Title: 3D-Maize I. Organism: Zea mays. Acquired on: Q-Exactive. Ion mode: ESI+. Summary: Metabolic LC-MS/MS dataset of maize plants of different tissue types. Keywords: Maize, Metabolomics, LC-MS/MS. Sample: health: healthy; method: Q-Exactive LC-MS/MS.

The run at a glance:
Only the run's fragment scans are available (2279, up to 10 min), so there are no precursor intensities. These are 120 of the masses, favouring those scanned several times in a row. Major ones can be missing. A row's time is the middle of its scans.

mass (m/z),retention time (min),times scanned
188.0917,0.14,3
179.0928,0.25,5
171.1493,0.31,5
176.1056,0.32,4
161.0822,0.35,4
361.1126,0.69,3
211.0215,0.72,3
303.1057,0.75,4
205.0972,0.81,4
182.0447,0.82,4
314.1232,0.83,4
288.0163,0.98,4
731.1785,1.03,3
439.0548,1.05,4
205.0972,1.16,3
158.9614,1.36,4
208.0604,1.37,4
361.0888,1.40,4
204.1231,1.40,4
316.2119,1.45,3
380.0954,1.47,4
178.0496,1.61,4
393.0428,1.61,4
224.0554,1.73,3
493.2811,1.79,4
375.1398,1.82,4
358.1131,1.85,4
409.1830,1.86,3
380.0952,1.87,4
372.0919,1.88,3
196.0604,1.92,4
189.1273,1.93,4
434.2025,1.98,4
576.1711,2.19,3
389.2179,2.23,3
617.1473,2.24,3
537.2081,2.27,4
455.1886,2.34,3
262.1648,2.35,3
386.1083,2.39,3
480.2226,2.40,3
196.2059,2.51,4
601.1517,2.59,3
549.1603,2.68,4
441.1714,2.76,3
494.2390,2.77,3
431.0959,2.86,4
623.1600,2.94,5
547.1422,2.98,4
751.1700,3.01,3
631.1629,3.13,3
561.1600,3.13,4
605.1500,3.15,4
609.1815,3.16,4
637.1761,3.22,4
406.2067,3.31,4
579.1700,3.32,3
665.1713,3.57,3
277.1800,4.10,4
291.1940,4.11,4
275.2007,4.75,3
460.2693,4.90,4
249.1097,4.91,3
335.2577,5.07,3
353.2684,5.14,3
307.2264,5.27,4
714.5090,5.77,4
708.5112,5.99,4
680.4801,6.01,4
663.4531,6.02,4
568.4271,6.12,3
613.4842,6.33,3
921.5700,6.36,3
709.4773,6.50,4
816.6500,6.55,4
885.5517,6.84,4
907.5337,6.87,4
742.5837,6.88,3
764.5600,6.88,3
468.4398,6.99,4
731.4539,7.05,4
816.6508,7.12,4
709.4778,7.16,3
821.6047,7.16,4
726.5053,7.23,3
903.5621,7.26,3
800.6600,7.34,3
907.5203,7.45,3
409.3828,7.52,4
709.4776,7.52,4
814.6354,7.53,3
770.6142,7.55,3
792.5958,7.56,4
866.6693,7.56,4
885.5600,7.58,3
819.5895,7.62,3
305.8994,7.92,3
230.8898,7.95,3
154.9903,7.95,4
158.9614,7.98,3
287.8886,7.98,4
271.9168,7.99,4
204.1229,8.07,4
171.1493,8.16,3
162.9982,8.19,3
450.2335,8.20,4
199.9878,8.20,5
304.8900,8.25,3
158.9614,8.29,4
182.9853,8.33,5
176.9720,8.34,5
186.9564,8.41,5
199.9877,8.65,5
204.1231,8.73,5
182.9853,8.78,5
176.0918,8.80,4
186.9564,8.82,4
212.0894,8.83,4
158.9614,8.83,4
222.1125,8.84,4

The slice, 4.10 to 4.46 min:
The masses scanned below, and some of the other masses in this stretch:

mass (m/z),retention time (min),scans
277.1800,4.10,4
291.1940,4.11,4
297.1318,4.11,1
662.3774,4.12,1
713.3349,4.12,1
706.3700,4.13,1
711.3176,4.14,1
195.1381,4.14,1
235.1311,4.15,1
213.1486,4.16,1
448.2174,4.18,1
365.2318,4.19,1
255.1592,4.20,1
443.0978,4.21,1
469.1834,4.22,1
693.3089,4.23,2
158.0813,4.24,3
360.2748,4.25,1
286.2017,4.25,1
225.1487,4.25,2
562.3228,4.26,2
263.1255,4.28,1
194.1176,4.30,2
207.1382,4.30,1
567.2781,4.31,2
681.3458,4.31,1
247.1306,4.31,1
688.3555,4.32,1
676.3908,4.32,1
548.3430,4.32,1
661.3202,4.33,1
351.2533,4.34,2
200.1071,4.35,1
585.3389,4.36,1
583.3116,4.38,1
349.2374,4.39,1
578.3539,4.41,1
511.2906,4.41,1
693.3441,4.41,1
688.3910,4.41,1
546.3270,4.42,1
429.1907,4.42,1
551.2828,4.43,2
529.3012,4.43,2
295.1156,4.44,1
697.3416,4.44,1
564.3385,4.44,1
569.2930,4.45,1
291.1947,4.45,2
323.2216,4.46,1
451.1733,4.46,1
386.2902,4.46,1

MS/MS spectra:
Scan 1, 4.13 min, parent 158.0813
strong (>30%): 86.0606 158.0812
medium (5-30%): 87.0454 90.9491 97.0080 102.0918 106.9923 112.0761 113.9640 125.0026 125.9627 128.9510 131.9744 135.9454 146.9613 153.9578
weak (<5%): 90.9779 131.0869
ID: Ion formula probably C7H12NO3+. This ion alone may not settle the call.

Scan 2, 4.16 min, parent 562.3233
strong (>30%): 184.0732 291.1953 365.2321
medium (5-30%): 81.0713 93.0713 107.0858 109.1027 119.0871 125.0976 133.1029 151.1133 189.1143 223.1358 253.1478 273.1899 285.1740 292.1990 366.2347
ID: Small ions: 107.0858 C8H11+.

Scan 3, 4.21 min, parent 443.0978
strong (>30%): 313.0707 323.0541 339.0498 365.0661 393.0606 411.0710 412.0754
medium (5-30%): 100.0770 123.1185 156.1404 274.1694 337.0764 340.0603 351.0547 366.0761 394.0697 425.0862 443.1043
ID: Likely formula C22H18O10 ([M+H]+, ion C22H19O10+). Estimated probability 0.91.
Annotated peaks:
  m/z 313.0707 C17H13O6+
  m/z 339.0498 C18H11O7+
  m/z 365.0661 C20H13O7+ loss of C2H6O3
  m/z 393.0606 C21H13O8+
  m/z 394.0697 C21H14O8+•
  m/z 411.0710 C21H15O9+ loss of CH4O
  m/z 425.0862 C22H17O9+ loss of H2O

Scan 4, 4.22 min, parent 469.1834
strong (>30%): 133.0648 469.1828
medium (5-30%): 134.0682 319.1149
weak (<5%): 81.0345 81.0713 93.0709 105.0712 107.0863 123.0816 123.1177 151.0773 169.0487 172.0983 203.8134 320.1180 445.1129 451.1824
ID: Ion formula probably C24H30NaO8+. Estimated probability 0.54.
Annotated peaks:
  m/z 133.0648 C9H9O+
  m/z 319.1149 C15H20NaO6+
  m/z 469.1828 precursor

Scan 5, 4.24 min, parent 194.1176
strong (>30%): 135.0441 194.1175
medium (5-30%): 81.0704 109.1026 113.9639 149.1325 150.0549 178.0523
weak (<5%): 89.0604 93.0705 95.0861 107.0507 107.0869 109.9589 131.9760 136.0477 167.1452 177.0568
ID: Likely formula C11H15NO2 ([M+H]+, ion C11H16NO2+). Estimated probability 0.84.
Ranked candidates for C11H15NO2 [M+H]+:
  1,3-Benzodioxolylbutanamine, CCC(N)Cc1ccc2c(c1)OCO2 (0.08)
  CNC(C)Cc1cccc(C(=O)O)c1 (in silico) (0.03)
  other (0.89)
Annotated peaks:
  m/z 81.0704 C6H9+
  m/z 93.0705 C7H9+
  m/z 95.0861 C7H11+ loss of C4H5NO2
  m/z 135.0441 C8H7O2+ loss of C3H9N
  m/z 150.0549 C8H8NO2+ loss of C3H8
  m/z 194.1175 precursor

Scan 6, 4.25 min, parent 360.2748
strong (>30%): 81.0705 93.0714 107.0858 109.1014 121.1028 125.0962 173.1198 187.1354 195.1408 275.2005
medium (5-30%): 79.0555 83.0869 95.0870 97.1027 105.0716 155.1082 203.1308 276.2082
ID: Ion formula probably C19H38NO5+. This scan alone may not settle the call. Estimated probability 0.90.
Annotated peaks:
  m/z 81.0705 C6H9+
  m/z 107.0858 C8H11+
  m/z 109.1014 C8H13+
  m/z 125.0962 C8H13O+
  m/z 173.1198 C12H15N+•
  m/z 187.1354 C13H17N+•
  m/z 275.2005 C18H27O2+
  m/z 276.2082 C18H28O2+•

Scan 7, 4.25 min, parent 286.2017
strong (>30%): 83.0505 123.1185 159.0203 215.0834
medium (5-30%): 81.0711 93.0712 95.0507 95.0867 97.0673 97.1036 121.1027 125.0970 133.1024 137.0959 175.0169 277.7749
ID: Likely formula C15H24O4 ([M+NH4]+, ion C15H28NO4+). Some main peaks are unassigned, so the spectrum may be mixed.

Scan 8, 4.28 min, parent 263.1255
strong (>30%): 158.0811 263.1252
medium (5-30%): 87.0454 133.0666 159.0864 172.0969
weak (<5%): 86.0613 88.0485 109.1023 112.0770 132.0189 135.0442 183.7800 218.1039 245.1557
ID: Ion formula C13H20NaO4+; adduct and structure open. This ion alone may not settle the call.

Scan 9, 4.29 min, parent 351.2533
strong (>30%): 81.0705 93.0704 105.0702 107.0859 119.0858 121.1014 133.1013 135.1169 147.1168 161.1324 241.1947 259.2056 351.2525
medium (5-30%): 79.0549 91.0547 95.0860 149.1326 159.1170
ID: Ion formula C21H35O4+; adduct and structure open. Estimated probability 1.00.
Annotated peaks:
  m/z 79.0549 C6H7+
  m/z 81.0705 C6H9+
  m/z 91.0547 C7H7+
  m/z 93.0704 C7H9+
  m/z 95.0860 C7H11+
  m/z 105.0702 C8H9+
  m/z 107.0859 C8H11+
  m/z 119.0858 C9H11+
  m/z 121.1014 C9H13+
  m/z 133.1013 C10H13+
  m/z 135.1169 C10H15+
  m/z 147.1168 C11H15+
  m/z 149.1326 C11H17+
  m/z 159.1170 C12H15+
  m/z 161.1324 C12H17+
  m/z 241.1947 C18H25+
  m/z 259.2056 C18H27O+ loss of C3H8O3
  m/z 351.2525 precursor

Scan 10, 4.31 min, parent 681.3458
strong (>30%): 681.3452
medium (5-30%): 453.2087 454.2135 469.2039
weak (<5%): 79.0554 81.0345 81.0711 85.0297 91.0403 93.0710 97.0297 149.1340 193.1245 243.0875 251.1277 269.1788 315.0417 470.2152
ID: Tentatively the lipid MGDG 24:4;O3 (C33H54O13, [M+Na]+). This ion alone may not settle the call. Estimated probability 0.50.
Annotated peaks:
  m/z 79.0554 C6H7+
  m/z 81.0345 C5H5O+
  m/z 93.0710 C7H9+
  m/z 243.0875 C11H15O6+
  m/z 251.1277 C14H19O4+
  m/z 453.2087 C21H34NaO9+
  m/z 469.2039 C21H34NaO10+
  m/z 681.3452 precursor

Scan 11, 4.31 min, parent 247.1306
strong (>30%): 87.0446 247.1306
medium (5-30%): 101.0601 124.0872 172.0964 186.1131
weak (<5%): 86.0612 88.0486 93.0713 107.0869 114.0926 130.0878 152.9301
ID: Ion formula C13H20NaO3+; adduct and structure open. This ion alone may not settle the call. Estimated probability 0.97.
Annotated peaks:
  m/z 87.0446 C4H7O2+
  m/z 101.0601 C5H9O2+
  m/z 247.1306 precursor

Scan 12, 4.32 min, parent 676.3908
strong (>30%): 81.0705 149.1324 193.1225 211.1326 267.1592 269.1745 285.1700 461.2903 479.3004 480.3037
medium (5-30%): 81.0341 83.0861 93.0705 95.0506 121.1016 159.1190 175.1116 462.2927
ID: Appears at about the same time as scan 10, and together they fit one molecule, C33H54O13, as [M+Na]+ there and [M+NH4]+ here. Tentatively the lipid MGDG 24:4;O3 (C33H54O13, [M+NH4]+). Estimated probability 0.54.
Annotated peaks:
  m/z 81.0341 C5H5O+
  m/z 81.0705 C6H9+
  m/z 83.0861 C6H11+
  m/z 93.0705 C7H9+
  m/z 121.1016 C9H13+
  m/z 149.1324 C11H17+
  m/z 175.1116 C12H15O+
  m/z 193.1225 C12H17O2+
  m/z 211.1326 C12H19O3+
  m/z 267.1592 C15H23O4+
  m/z 269.1745 C15H25O4+
  m/z 285.1700 C15H25O5+
  m/z 479.3004 C27H43O7+

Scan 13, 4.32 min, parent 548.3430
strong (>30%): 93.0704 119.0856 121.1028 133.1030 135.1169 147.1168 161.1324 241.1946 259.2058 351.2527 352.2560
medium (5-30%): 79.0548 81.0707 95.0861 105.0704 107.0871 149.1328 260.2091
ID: Tentatively the lipid MGMG 18:3;O (C27H46O10, [M+NH4]+). Estimated probability 0.53.
Annotated peaks:
  m/z 79.0548 C6H7+
  m/z 81.0707 C6H9+
  m/z 93.0704 C7H9+
  m/z 95.0861 C7H11+
  m/z 105.0704 C8H9+
  m/z 119.0856 C9H11+
  m/z 135.1169 C10H15+
  m/z 147.1168 C11H15+
  m/z 149.1328 C11H17+
  m/z 161.1324 C12H17+
  m/z 241.1946 C18H25+
  m/z 259.2058 C18H27O+
  m/z 351.2527 C21H35O4+

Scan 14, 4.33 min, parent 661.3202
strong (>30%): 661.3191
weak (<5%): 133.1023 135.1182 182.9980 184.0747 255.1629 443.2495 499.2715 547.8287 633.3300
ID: Ion formula probably C30H54KO13+. This ion alone may not settle the call.

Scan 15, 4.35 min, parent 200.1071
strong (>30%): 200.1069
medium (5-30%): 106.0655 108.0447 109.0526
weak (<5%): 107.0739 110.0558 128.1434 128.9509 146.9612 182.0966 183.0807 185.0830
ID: Likely formula C13H13NO ([M+H]+, ion C13H14NO+). Estimated probability 1.00. Class: Benzene and substituted derivatives.
Ranked candidates for C13H13NO [M+H]+:
  p-(p-Toluidino)phenol, Cc1ccc(Nc2ccc(O)cc2)cc1 (0.16)
  4-(2-methylanilino)phenol, Cc1ccccc1Nc1ccc(O)cc1 (0.03)
  other (0.81)
Annotated peaks:
  m/z 106.0655 C7H8N+ loss of C6H6O
  m/z 108.0447 C6H6NO+ loss of C7H8
  m/z 109.0526 C6H7NO+•
  m/z 183.0807 C13H11O+ loss of NH3
  m/z 200.1069 precursor

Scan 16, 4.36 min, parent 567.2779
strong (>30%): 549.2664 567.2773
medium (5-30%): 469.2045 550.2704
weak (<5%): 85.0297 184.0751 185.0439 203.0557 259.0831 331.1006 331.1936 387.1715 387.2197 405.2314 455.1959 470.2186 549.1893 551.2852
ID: Likely formula C27H44O11 ([M+Na]+, ion C27H44NaO11+). Estimated probability 0.86.
Annotated peaks:
  m/z 203.0557 C8H11O6+
  m/z 331.1006 C12H20NaO9+
  m/z 469.2045 C21H34NaO10+ loss of C6H10O
  m/z 549.2664 C27H42NaO10+ loss of H2O
  m/z 567.2773 precursor

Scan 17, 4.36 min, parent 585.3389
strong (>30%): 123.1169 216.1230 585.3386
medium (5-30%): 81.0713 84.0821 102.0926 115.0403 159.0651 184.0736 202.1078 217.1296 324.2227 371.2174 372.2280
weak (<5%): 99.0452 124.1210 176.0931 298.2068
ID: Ion formula probably C29H49N2O10+. Estimated probability 0.58.
Annotated peaks:
  m/z 123.1169 C9H15+
  m/z 159.0651 C7H11O4+
  m/z 202.1078 C9H16NO4+
  m/z 216.1230 C10H18NO4+
  m/z 371.2174 C18H31N2O6+
  m/z 585.3386 precursor

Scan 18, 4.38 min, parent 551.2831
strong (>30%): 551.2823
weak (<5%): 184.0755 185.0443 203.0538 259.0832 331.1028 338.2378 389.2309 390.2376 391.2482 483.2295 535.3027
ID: Likely formula C27H44O10 ([M+Na]+, ion C27H44NaO10+). Estimated probability 0.86.
Ranked candidates for C27H44O10 [M+Na]+:
  CCC=CCC1C(=O)C=CC1CCCCCCCC(=O)OCC(O)COC1OC(CO)C(O)C(O)C1O (0.13)
  other (0.87)
Annotated peaks:
  m/z 185.0443 C8H9O5+
  m/z 203.0538 C6H12NaO6+
  m/z 331.1028 C14H19O9+
  m/z 389.2309 C21H34NaO5+
  m/z 390.2376 C21H35NaO5+•
  m/z 391.2482 C23H35O5+
  m/z 551.2823 precursor

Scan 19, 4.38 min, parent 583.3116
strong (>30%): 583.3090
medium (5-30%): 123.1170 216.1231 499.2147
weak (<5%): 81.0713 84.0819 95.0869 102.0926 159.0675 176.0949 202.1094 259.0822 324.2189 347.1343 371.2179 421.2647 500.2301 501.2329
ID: Ion formula probably C28H48NaO11+. This ion alone may not settle the call.

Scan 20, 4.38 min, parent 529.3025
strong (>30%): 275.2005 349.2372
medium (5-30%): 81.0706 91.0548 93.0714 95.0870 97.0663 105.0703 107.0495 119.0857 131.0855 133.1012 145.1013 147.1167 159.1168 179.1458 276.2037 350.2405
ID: Appears at about the same time as scan 18, and together they fit one molecule, C27H44O10, as [M+Na]+ there and [M+H]+ here. The ion is then C27H45O10+.
Annotated peaks:
  m/z 81.0706 C6H9+
  m/z 91.0548 C7H7+
  m/z 105.0703 C8H9+
  m/z 107.0495 C7H7O+
  m/z 119.0857 C9H11+
  m/z 131.0855 C10H11+
  m/z 133.1012 C10H13+
  m/z 145.1013 C11H13+
  m/z 147.1167 C11H15+
  m/z 159.1168 C12H15+
  m/z 275.2005 C18H27O2+
  m/z 349.2372 C21H33O4+

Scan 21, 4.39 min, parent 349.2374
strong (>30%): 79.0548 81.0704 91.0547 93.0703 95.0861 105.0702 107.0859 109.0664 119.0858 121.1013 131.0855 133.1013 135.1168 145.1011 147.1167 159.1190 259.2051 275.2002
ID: Ranked ion formulas (unconfirmed): C21H33O4+, score 0.78. Assuming C21H33O4+: assigned ions: 275.2002 C18H27O2+, 259.2051 C18H27O+, 147.1167 C11H15+, 145.1011 C11H13+, 135.1168 C10H15+, 133.1013 C10H13+, 131.0855 C10H11+, 121.1013 C9H13+, 119.0858 C9H11+, 107.0859 C8H11+, 105.0702 C8H9+, 95.0861 C7H11+, 93.0703 C7H9+, 91.0547 C7H7+, 81.0704 C6H9+, 79.0548 C6H7+.

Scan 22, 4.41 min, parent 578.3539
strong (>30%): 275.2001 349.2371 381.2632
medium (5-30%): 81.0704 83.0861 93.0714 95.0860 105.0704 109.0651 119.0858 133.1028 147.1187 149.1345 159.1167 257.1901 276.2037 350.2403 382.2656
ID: Likely formula C28H48O11 ([M+NH4]+, ion C28H52NO11+).

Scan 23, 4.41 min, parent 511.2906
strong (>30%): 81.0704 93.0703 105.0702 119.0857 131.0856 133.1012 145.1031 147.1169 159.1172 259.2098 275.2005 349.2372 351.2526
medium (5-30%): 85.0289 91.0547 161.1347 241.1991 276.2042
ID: Ion formula C27H43O9+; adduct and structure open. Estimated probability 0.93.
Annotated peaks:
  m/z 81.0704 C6H9+
  m/z 85.0289 C4H5O2+
  m/z 91.0547 C7H7+
  m/z 93.0703 C7H9+
  m/z 105.0702 C8H9+
  m/z 119.0857 C9H11+
  m/z 131.0856 C10H11+
  m/z 133.1012 C10H13+
  m/z 147.1169 C11H15+
  m/z 159.1172 C12H15+
  m/z 275.2005 C18H27O2+
  m/z 349.2372 C21H33O4+
  m/z 351.2526 C21H35O4+

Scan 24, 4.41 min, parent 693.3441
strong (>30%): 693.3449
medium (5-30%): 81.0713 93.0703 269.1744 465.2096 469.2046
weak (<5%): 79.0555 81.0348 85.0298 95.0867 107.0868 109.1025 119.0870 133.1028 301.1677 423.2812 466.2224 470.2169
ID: Likely formula C34H54O13 ([M+Na]+, ion C34H54NaO13+). This ion alone may not settle the call. Estimated probability 0.82.
Annotated peaks:
  m/z 93.0703 C7H9+
  m/z 95.0867 C7H11+
  m/z 269.1744 C15H25O4+
  m/z 465.2096 C22H34NaO9+
  m/z 466.2224 C24H34O9+•
  m/z 469.2046 C21H34NaO10+
  m/z 470.2169 C23H34O10+•
  m/z 693.3449 precursor

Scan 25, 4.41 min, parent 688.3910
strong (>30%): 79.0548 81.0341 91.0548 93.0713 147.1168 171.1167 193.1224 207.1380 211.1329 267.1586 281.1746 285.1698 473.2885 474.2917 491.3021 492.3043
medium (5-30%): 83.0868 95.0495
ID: Comes out with scan 24, and together they fit one molecule, C34H54O13, as [M+Na]+ there and [M+NH4]+ here. So this ion is probably C34H58NO13+.
Annotated peaks:
  m/z 79.0548 C6H7+
  m/z 81.0341 C5H5O+
  m/z 91.0548 C7H7+
  m/z 95.0495 C6H7O+
  m/z 147.1168 C11H15+
  m/z 171.1167 C13H15+
  m/z 193.1224 C12H17O2+
  m/z 207.1380 C13H19O2+
  m/z 211.1329 C12H19O3+
  m/z 267.1586 C15H23O4+
  m/z 281.1746 C16H25O4+
  m/z 285.1698 C15H25O5+
  m/z 474.2917 C20H44NO11+
  m/z 491.3021 C28H43O7+

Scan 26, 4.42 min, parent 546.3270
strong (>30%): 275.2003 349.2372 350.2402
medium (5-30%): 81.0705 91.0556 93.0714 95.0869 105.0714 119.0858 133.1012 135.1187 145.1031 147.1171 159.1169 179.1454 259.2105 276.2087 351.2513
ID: Comes out with scan 18, and together they fit one molecule, C27H44O10, as [M+Na]+ there and [M+NH4]+ here. The ion is then C27H48NO10+.
Annotated peaks:
  m/z 81.0705 C6H9+
  m/z 119.0858 C9H11+
  m/z 133.1012 C10H13+
  m/z 147.1171 C11H15+
  m/z 159.1169 C12H15+
  m/z 275.2003 C18H27O2+
  m/z 349.2372 C21H33O4+

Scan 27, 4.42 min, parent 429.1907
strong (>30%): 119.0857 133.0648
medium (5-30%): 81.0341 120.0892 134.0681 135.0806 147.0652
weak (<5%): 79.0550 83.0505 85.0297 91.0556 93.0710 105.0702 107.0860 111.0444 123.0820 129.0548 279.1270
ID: Ion formula probably C24H29O7+. Estimated probability 0.88.
Annotated peaks:
  m/z 81.0341 C5H5O+
  m/z 105.0702 C8H9+
  m/z 111.0444 C6H7O2+
  m/z 119.0857 C9H11+
  m/z 129.0548 C6H9O3+
  m/z 133.0648 C9H9O+
  m/z 135.0806 C9H11O+
  m/z 147.0652 C6H11O4+

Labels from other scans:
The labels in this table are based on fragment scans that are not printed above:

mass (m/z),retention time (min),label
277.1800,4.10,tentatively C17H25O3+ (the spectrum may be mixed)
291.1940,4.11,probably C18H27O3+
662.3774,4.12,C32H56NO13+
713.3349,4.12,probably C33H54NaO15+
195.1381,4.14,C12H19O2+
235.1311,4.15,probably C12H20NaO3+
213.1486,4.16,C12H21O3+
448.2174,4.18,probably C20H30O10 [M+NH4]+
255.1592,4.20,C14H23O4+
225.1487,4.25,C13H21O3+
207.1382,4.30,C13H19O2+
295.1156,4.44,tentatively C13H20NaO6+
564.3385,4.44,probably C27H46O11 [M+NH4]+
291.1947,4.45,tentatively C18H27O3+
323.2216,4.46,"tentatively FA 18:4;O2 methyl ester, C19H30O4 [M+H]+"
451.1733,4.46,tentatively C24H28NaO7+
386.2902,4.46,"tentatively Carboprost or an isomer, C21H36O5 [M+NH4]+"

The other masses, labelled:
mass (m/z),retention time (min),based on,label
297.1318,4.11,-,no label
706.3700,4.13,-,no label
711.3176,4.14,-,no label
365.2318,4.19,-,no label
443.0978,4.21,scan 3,probably C22H18O10 [M+H]+
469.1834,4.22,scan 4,tentatively C24H30NaO8+
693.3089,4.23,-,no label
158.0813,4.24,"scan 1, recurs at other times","tentatively C7H12NO3+ (perhaps background, or a peak's tail)"
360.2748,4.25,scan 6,tentatively C19H38NO5+
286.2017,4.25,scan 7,probably C15H24O4 [M+NH4]+ (the spectrum may be mixed)
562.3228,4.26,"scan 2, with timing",probably [M+NH4]+ of the molecule that gives 567.2781 (C27H44O11)
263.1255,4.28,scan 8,probably C13H20NaO4+
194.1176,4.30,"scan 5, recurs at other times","probably C11H15NO2 [M+H]+ (perhaps background, or a peak's tail)"
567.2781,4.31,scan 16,probably C27H44O11 [M+Na]+
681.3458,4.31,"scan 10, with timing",probably [M+Na]+ of the molecule that gives 676.3908 (tentatively MGDG 24:4;O3)
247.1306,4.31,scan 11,probably C13H20NaO3+
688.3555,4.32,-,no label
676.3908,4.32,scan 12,"tentatively MGDG 24:4;O3, C33H54O13 [M+NH4]+"
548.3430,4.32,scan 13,"tentatively MGMG 18:3;O, C27H46O10 [M+NH4]+"
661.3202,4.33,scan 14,tentatively C30H54KO13+
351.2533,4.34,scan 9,C21H35O4+
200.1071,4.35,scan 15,probably C13H13NO [M+H]+
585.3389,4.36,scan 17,tentatively C29H49N2O10+
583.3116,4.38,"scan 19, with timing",probably [M+Na]+ of the molecule that gives 578.3539 (C28H48O11)
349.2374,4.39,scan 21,no label
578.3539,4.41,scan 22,probably C28H48O11 [M+NH4]+
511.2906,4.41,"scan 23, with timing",probably [M+H-2H2O]+ of the molecule that gives 564.3385 (C27H46O11)
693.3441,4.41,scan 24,probably C34H54O13 [M+Na]+
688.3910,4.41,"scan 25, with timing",probably [M+NH4]+ of the molecule that gives 693.3441 (C34H54O13)
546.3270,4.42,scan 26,probably C27H44O10 [M+NH4]+
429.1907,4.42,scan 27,tentatively C24H29O7+
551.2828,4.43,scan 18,probably C27H44O10 [M+Na]+
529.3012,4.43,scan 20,tentatively C27H45O10+
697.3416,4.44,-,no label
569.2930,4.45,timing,probably [M+Na]+ of the molecule that gives 564.3385 (C27H46O11)

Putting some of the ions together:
- At 4.31 min, 2 masses probably come from one molecule, C27H44O11: 567.2781 [M+Na]+ and 562.3228 [M+NH4]+.
- At 4.32 min, 2 masses probably come from one molecule, tentatively MGDG 24:4;O3 (C33H54O13): 676.3908 [M+NH4]+ and 681.3458 [M+Na]+.
- At 4.41 min, 2 masses probably come from one molecule, C28H48O11: 578.3539 [M+NH4]+ and 583.3116 [M+Na]+.
- At 4.41 min, 2 masses probably come from one molecule, C34H54O13: 693.3441 [M+Na]+ and 688.3910 [M+NH4]+.
- At 4.44 min, 3 masses probably come from one molecule, C27H46O11: 564.3385 [M+NH4]+, 569.2930 [M+Na]+ and 511.2906 [M+H-2H2O]+.